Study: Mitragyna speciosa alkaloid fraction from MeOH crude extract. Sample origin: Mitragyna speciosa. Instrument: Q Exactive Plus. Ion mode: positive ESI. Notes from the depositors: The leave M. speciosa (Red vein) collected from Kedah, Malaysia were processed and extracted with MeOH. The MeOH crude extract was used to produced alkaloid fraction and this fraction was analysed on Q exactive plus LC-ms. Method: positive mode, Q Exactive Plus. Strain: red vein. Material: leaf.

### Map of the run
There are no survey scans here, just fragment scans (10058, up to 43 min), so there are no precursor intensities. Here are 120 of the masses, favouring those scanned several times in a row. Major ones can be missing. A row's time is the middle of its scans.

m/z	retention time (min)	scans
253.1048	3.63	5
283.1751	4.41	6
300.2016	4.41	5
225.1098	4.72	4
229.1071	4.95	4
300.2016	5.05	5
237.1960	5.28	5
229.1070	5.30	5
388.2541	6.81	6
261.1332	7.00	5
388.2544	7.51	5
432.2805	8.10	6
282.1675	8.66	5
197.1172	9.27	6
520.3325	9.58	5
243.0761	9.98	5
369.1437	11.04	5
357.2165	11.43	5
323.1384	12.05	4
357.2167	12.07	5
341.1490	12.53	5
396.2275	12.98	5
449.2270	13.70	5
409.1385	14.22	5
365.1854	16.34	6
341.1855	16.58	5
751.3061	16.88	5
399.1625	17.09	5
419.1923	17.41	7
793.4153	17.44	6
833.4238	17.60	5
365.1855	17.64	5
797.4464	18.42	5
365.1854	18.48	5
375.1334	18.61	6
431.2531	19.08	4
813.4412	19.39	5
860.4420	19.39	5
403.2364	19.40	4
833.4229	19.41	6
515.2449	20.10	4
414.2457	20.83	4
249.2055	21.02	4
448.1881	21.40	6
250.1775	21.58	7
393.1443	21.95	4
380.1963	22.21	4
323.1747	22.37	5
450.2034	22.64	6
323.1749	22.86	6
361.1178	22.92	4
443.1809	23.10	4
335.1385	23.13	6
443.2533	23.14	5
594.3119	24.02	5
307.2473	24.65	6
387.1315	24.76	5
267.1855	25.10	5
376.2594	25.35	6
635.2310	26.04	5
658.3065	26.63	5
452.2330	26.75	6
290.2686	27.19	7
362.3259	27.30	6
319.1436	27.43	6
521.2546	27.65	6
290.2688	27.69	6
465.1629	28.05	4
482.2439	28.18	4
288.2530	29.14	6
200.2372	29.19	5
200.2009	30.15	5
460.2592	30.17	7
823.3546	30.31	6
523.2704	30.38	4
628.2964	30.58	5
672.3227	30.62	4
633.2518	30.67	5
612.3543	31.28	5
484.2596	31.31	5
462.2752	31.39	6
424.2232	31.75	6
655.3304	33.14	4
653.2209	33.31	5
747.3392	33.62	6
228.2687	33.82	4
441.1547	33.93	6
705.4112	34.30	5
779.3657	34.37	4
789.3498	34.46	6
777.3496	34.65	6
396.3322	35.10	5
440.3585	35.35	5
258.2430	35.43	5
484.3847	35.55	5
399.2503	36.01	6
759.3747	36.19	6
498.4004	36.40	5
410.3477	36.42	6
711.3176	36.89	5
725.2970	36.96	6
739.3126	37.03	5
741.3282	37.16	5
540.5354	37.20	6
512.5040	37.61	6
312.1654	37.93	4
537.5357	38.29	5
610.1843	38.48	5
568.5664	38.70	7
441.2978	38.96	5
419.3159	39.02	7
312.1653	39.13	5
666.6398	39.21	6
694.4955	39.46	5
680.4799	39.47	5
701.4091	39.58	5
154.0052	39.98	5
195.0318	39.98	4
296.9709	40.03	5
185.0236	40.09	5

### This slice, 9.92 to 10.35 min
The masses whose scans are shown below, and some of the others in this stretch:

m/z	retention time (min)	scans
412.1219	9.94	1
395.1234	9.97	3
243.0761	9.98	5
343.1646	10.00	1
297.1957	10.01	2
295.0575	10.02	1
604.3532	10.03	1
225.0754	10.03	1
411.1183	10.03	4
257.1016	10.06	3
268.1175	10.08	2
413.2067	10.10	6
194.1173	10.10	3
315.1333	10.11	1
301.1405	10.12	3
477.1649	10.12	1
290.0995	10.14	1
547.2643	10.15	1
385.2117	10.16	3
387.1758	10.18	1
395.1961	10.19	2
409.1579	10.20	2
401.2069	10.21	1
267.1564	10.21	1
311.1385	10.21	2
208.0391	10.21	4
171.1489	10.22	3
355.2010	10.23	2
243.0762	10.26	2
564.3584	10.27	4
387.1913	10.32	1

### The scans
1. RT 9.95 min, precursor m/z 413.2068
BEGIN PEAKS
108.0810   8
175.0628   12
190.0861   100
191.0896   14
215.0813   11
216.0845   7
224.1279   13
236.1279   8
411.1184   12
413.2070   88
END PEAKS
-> [M+H]+ of C23H28N2O5; a weak lead is C=CC1CN2CCC3(O)C(=Nc4cccc(OC)c43)C2CC1C(=COC)C(=O)OC or something close to it. Class: Corynanthean-type alkaloids.
Assigned peaks:
  108.0810: C7H10N+
  175.0628: C10H9NO2+•
  190.0861: C11H12NO2+
  215.0813: C12H11N2O2+
  224.1279: C12H18NO3+
  236.1279: C13H18NO3+
  413.2070: C23H29N2O5+ (precursor)

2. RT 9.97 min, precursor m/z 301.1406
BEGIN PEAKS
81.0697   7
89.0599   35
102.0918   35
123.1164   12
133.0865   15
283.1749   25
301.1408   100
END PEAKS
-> Fragments with one fitting formula: 133.0865 C6H13O3+, 123.1164 C9H15+, 102.0918 C5H12NO+, 89.0599 C4H9O2+, 81.0697 C6H9+. Commonly read as 133.0865 (polyethylene glycol unit), 89.0599 (polyethylene glycol unit), though other structures fit. No confident formula. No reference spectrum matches.

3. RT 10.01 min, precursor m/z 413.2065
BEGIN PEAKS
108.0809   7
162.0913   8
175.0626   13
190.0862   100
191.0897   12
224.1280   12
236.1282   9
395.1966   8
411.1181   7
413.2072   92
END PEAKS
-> [M+H]+ of C23H28N2O5; a weak lead is C=CC1CN2CCC3(O)C(=Nc4cccc(OC)c43)C2CC1C(=COC)C(=O)OC or something close to it. Class: Corynanthean-type alkaloids.
Assigned peaks:
  108.0809: C7H10N+
  162.0913: C10H12NO+
  175.0626: C10H9NO2+•
  190.0862: C11H12NO2+
  224.1280: C12H18NO3+
  236.1282: C13H18NO3+
  395.1966: C23H27N2O4+
  413.2072: C23H29N2O5+ (precursor)

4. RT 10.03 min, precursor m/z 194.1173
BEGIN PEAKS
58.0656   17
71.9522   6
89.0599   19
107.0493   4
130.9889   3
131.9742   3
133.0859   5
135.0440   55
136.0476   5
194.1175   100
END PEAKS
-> The ion is C11H16NO2+.
Possible structures for C11H16NO2 [M]+ (probability):
  0.15 (4-carboxyphenyl)methyl-trimethylazanium, C[N+](C)(C)Cc1ccc(C(=O)O)cc1
  0.85 none of these
Assigned peaks:
  58.0656: C3H8N+
  107.0493: C7H7O+
  135.0440: C8H7O2+
  194.1175: C11H16NO2+ (precursor)

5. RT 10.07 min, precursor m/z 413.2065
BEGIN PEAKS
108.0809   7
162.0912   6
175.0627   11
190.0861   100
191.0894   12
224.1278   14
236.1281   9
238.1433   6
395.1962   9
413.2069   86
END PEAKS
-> [M+H]+ of C23H28N2O5; a weak lead is C=CC1CN2CCC3(O)C(=Nc4cccc(OC)c43)C2CC1C(=COC)C(=O)OC or something close to it. Class: Corynanthean-type alkaloids.
Assigned peaks:
  108.0809: C7H10N+
  162.0912: C10H12NO+
  175.0627: C10H9NO2+•
  190.0861: C11H12NO2+
  224.1278: C12H18NO3+
  236.1281: C13H18NO3+
  238.1433: C13H20NO3+
  395.1962: C23H27N2O4+
  413.2069: C23H29N2O5+ (precursor)

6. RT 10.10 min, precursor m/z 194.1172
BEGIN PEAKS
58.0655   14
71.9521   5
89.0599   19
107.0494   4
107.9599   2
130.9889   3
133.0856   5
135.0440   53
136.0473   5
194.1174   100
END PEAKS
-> C11H16NO2+; most likely C11H15NO2 as [M+H]+. No structure assigned. A better scan would help confirm this.
Assigned peaks:
  58.0655: C3H8N+
  107.0494: C7H7O+
  135.0440: C8H7O2+
  194.1174: C11H16NO2+ (precursor)

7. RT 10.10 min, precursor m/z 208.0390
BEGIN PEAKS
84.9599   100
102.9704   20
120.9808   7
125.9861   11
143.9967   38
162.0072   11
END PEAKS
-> Likely calcium adduct ion: CaC7H10N3O2+.

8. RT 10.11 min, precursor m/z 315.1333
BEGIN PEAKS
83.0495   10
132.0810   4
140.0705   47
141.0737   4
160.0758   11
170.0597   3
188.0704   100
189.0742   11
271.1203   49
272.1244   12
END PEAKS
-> Ranked ion formulas (unconfirmed): C17H19N2O4+ 0.79. If right, neutral C17H18N2O4, [M+H]+. Assuming C17H19N2O4+: assigned product ions: 188.0704 C11H10NO2+, 160.0758 C10H10NO+, 140.0705 C7H10NO2+, 83.0495 C5H7O+. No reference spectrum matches.

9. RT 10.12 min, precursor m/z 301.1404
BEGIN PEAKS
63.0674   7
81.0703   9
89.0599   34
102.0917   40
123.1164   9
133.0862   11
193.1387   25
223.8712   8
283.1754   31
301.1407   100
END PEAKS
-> Fragments with one fitting formula: 133.0862 C6H13O3+, 123.1164 C9H15+, 102.0917 C5H12NO+, 89.0599 C4H9O2+, 81.0703 C6H9+. Commonly read as 133.0862 (polyethylene glycol unit), 89.0599 (polyethylene glycol unit), though other structures fit. No confident formula. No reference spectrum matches.

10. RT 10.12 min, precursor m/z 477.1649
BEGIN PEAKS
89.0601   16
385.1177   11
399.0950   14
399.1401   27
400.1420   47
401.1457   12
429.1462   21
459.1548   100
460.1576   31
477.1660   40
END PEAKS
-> Mass differences fit H2O to 459.1548. Fragments with one fitting formula: 89.0601 C4H9O2+. Commonly read as 89.0601 (polyethylene glycol unit), though other structures fit. No confident formula. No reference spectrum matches.

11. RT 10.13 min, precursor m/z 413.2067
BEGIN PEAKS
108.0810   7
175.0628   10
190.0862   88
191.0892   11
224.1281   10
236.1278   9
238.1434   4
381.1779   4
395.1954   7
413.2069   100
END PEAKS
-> [M+H]+ of C23H28N2O5; a weak lead is C=CC1CN2CCC3(O)C(=Nc4cccc(OC)c43)C2CC1C(=COC)C(=O)OC or something close to it. Class: Corynanthean-type alkaloids.
Assigned peaks:
  108.0810: C7H10N+
  175.0628: C10H9NO2+•
  190.0862: C11H12NO2+
  224.1281: C12H18NO3+
  236.1278: C13H18NO3+
  238.1434: C13H20NO3+
  395.1954: C23H27N2O4+
  413.2069: C23H29N2O5+ (precursor)

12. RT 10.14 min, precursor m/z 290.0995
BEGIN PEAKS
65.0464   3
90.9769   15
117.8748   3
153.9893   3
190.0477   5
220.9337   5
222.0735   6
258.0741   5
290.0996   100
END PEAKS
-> Best ion formula, uncertain: C13H17NNaO5+.

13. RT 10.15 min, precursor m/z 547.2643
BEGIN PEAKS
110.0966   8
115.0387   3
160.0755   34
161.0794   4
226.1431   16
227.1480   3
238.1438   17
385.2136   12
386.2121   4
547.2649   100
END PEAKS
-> Mass differences fit C6H10O5 to 385.2136. Fragments with one fitting formula: 115.0387 C5H7O3+, 110.0966 C7H12N+. No confident formula. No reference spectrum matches.

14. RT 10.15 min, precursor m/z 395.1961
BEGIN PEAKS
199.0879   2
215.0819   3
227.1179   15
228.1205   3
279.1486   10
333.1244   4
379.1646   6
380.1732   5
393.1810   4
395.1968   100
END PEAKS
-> C23H27N2O4+; most likely C23H26N2O4 as [M+H]+. No structure assigned.
Possible structures for C23H26N2O4 [M+H]+ (probability):
  0.11 C=CC1CN2C=Cc3c([nH]c4cccc(OC)c34)C2CC1C(=COC)C(=O)OC (in silico)
  0.89 none of these
Assigned peaks:
  199.0879: C12H11N2O+
  215.0819: C12H11N2O2+
  227.1179: C14H15N2O+
  279.1486: C18H19N2O+
  333.1244: C20H17N2O3+
  379.1646: C22H23N2O4+
  380.1732: C22H24N2O4+•
  395.1968: C23H27N2O4+ (precursor)

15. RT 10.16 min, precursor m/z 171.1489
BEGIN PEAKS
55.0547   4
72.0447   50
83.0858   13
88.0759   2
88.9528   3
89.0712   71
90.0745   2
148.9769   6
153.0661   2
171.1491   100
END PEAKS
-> C9H19N2O+; most likely C9H18N2O as [M+H]+. No structure assigned.
Possible structures for C9H18N2O [M+H]+ (probability):
  0.14 3-Cyclohexyl-1,1-dimethylurea, CN(C)C(=O)NC1CCCCC1
  0.86 none of these
Assigned peaks:
  55.0547: C4H7+
  72.0447: C3H6NO+
  83.0858: C6H11+
  89.0712: C3H9N2O+
  171.1491: C9H19N2O+ (precursor)

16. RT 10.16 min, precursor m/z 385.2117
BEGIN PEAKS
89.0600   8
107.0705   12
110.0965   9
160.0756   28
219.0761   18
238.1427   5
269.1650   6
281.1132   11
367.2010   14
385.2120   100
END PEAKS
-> The ion is C22H29N2O4+. Class: Corynanthean-type alkaloids.
Assigned peaks:
  107.0705: C4H11O3+
  110.0965: C7H12N+
  160.0756: C10H10NO+
  219.0761: C11H11N2O3+
  238.1427: C13H20NO3+
  269.1650: C17H21N2O+
  367.2010: C22H27N2O3+
  385.2120: C22H29N2O4+ (precursor)

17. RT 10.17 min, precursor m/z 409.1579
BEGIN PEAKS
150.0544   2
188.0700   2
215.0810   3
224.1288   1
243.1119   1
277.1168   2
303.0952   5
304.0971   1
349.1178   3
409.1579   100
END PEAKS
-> Mass differences fit C5H8O4 to 277.1168. No confident formula. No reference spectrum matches.

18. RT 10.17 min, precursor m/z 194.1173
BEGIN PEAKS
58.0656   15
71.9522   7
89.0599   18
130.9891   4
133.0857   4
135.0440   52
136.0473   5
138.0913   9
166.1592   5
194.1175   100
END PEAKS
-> C11H16NO2+; most likely C11H15NO2 as [M+H]+. No structure assigned.
Assigned peaks:
  58.0656: C3H8N+
  135.0440: C8H7O2+
  138.0913: C8H12NO+
  194.1175: C11H16NO2+ (precursor)

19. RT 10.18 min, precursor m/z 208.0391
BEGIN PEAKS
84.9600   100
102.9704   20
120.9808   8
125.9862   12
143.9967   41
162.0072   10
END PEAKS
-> Likely calcium adduct ion: CaC7H10N3O2+.

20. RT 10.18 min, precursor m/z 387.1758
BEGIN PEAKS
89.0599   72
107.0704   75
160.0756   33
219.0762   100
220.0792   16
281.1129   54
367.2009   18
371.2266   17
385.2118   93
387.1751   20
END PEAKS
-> Fragments with one fitting formula: 107.0704 C4H11O3+, 89.0599 C4H9O2+. Commonly read as 89.0599 (polyethylene glycol unit), though other structures fit. No confident formula. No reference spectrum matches.

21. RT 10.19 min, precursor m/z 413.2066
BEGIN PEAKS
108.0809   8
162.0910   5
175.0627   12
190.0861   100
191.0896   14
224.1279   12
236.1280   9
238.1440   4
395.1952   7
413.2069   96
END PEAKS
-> [M+H]+ of C23H28N2O5; a weak lead is C=CC1CN2CCC3(O)C(=Nc4cccc(OC)c43)C2CC1C(=COC)C(=O)OC or something close to it. Class: Corynanthean-type alkaloids.
Assigned peaks:
  108.0809: C7H10N+
  162.0910: C10H12NO+
  175.0627: C10H9NO2+•
  190.0861: C11H12NO2+
  224.1279: C12H18NO3+
  236.1280: C13H18NO3+
  238.1440: C13H20NO3+
  395.1952: C23H27N2O4+
  413.2069: C23H29N2O5+ (precursor)

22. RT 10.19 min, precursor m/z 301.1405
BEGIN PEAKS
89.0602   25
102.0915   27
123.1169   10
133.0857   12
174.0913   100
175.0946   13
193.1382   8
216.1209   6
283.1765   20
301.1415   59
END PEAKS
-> Fragments with one fitting formula: 123.1169 C9H15+, 89.0602 C4H9O2+. Commonly read as 89.0602 (polyethylene glycol unit), though other structures fit. No confident formula. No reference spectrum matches.

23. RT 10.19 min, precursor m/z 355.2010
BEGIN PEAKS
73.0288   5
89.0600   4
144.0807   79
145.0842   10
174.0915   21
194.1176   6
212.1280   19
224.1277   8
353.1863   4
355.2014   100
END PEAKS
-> The ion is C21H27N2O3+.
Assigned peaks:
  73.0288: C3H5O2+
  144.0807: C10H10N+
  174.0915: C11H12NO+
  194.1176: C11H16NO2+
  212.1280: C11H18NO3+
  224.1277: C12H18NO3+
  355.2014: C21H27N2O3+ (precursor)

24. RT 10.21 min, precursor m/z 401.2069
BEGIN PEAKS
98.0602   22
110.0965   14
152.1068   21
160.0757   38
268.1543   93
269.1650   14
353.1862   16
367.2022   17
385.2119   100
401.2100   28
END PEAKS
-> C22H29N2O5+; most likely C22H28N2O5 as [M+H]+. No structure assigned.
Assigned peaks:
  98.0602: C5H8NO+
  110.0965: C7H12N+
  152.1068: C9H14NO+
  160.0757: C10H10NO+
  268.1543: C14H22NO4+
  269.1650: C17H21N2O+
  353.1862: C21H25N2O3+
  401.2100: C22H29N2O5+ (precursor)

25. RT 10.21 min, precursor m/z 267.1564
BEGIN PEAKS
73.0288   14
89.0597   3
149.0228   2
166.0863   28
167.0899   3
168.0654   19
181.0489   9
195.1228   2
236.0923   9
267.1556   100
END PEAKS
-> Fragments with one fitting formula: 89.0597 C4H9O2+, 73.0288 C3H5O2+. No confident formula. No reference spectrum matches.

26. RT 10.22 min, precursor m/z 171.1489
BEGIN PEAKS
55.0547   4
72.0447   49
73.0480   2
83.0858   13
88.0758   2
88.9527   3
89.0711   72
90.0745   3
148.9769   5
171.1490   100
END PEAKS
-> C9H19N2O+; most likely C9H18N2O as [M+H]+. No structure assigned.
Possible structures for C9H18N2O [M+H]+ (probability):
  0.14 3-Cyclohexyl-1,1-dimethylurea, CN(C)C(=O)NC1CCCCC1
  0.86 none of these
Assigned peaks:
  55.0547: C4H7+
  72.0447: C3H6NO+
  83.0858: C6H11+
  89.0711: C3H9N2O+
  171.1490: C9H19N2O+ (precursor)

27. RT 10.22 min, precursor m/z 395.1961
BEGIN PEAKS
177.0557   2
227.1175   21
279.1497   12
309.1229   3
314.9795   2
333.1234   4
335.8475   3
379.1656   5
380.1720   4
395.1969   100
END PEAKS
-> C23H27N2O4+; most likely C23H26N2O4 as [M+H]+. No structure assigned.
Possible structures for C23H26N2O4 [M+H]+ (probability):
  0.11 C=CC1CN2C=Cc3c([nH]c4cccc(OC)c34)C2CC1C(=COC)C(=O)OC (in silico)
  0.89 none of these
Assigned peaks:
  177.0557: C10H9O3+
  227.1175: C14H15N2O+
  279.1497: C18H19N2O+
  309.1229: C18H17N2O3+
  333.1234: C20H17N2O3+
  379.1656: C22H23N2O4+
  380.1720: C22H24N2O4+•
  395.1969: C23H27N2O4+ (precursor)

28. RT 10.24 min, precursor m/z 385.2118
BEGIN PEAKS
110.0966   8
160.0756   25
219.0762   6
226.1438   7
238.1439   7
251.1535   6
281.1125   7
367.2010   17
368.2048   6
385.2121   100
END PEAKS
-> The ion is C22H29N2O4+. Class: Corynanthean-type alkaloids.
Assigned peaks:
  110.0966: C7H12N+
  160.0756: C10H10NO+
  219.0762: C11H11N2O3+
  226.1438: C12H20NO3+
  238.1439: C13H20NO3+
  251.1535: C17H19N2+
  367.2010: C22H27N2O3+
  385.2121: C22H29N2O4+ (precursor)

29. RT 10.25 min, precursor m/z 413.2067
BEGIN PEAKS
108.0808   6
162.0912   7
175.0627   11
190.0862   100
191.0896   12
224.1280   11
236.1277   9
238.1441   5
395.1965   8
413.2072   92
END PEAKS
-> [M+H]+ of C23H28N2O5; a weak lead is C=CC1CN2CCC3(O)C(=Nc4cccc(OC)c43)C2CC1C(=COC)C(=O)OC or something close to it. Class: Corynanthean-type alkaloids.
Assigned peaks:
  108.0808: C7H10N+
  162.0912: C10H12NO+
  175.0627: C10H9NO2+•
  190.0862: C11H12NO2+
  224.1280: C12H18NO3+
  236.1277: C13H18NO3+
  238.1441: C13H20NO3+
  395.1965: C23H27N2O4+
  413.2072: C23H29N2O5+ (precursor)

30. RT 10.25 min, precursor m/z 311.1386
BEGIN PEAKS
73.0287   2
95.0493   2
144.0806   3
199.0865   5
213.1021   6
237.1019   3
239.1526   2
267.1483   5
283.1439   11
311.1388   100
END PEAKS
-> The ion is C18H19N2O3+.
Assigned peaks:
  73.0287: C3H5O2+
  95.0493: C6H7O+
  144.0806: C10H10N+
  199.0865: C12H11N2O+
  213.1021: C13H13N2O+
  237.1019: C15H13N2O+
  267.1483: C17H19N2O+
  283.1439: C17H19N2O2+
  311.1388: C18H19N2O3+ (precursor)

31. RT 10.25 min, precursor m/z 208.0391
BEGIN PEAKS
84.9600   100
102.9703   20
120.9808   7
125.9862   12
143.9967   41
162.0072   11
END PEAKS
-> Likely calcium adduct ion: CaC7H10N3O2+.

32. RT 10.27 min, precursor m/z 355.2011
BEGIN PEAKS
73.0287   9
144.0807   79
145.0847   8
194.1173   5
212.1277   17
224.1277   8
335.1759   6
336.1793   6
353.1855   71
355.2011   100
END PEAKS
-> The ion is C21H27N2O3+.
Assigned peaks:
  73.0287: C3H5O2+
  144.0807: C10H10N+
  194.1173: C11H16NO2+
  212.1277: C11H18NO3+
  224.1277: C12H18NO3+
  355.2011: C21H27N2O3+ (precursor)

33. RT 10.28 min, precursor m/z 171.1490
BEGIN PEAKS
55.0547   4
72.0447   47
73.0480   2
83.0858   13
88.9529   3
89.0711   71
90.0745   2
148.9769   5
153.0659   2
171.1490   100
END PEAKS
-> C9H19N2O+; most likely C9H18N2O as [M+H]+. No structure assigned.
Possible structures for C9H18N2O [M+H]+ (probability):
  0.14 3-Cyclohexyl-1,1-dimethylurea, CN(C)C(=O)NC1CCCCC1
  0.86 none of these
Assigned peaks:
  55.0547: C4H7+
  72.0447: C3H6NO+
  83.0858: C6H11+
  89.0711: C3H9N2O+
  171.1490: C9H19N2O+ (precursor)

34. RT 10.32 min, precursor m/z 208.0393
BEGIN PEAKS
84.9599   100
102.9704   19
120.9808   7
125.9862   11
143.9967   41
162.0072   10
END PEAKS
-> Likely calcium adduct ion: CaC7H10N3O2+.

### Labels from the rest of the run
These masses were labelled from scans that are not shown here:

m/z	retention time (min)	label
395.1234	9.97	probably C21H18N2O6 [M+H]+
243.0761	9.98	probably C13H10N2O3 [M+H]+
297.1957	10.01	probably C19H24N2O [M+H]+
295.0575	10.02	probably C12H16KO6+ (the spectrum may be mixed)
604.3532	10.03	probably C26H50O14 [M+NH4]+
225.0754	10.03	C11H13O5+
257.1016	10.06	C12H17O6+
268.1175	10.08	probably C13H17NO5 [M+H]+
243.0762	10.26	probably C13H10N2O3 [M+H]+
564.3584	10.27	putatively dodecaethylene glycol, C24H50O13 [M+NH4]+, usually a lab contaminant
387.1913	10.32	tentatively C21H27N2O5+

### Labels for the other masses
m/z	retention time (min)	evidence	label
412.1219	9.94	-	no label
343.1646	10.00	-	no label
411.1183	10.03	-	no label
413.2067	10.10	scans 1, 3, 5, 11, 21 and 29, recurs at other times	tentatively C=CC1CN2CCC3(O)C(=Nc4cccc(OC)c43)C2CC1C(=COC)C(=O)OC or an isomer, C23H28N2O5 [M+H]+ (perhaps background, or a peak's tail)
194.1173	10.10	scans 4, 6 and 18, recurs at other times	probably C11H15NO2 [M+H]+ (perhaps background, or a peak's tail)
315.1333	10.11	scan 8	no label
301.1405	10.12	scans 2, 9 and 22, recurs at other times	no label (perhaps background, or a peak's tail)
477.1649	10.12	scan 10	no label
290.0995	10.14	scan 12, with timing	probably [M+Na]+ of the molecule that gives 268.1175 (C13H17NO5)
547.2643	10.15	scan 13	no label
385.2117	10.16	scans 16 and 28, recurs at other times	C22H29N2O4+ (perhaps background, or a peak's tail)
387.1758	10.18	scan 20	no label
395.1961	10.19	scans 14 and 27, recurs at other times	probably C23H26N2O4 [M+H]+ (perhaps background, or a peak's tail)
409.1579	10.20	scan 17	no label
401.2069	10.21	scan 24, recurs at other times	probably C22H28N2O5 [M+H]+ (perhaps background, or a peak's tail)
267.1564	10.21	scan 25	no label
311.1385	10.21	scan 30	C18H19N2O3+
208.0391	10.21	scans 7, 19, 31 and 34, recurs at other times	probably a calcium adduct ion (perhaps background, or a peak's tail)
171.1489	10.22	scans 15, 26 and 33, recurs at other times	probably C9H18N2O [M+H]+ (perhaps background, or a peak's tail)
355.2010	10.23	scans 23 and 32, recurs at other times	C21H27N2O3+ (perhaps background, or a peak's tail)

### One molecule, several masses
- At 10.08 min, 2 masses probably come from one molecule, C13H17NO5: 268.1175 [M+H]+ and 290.0995 [M+Na]+.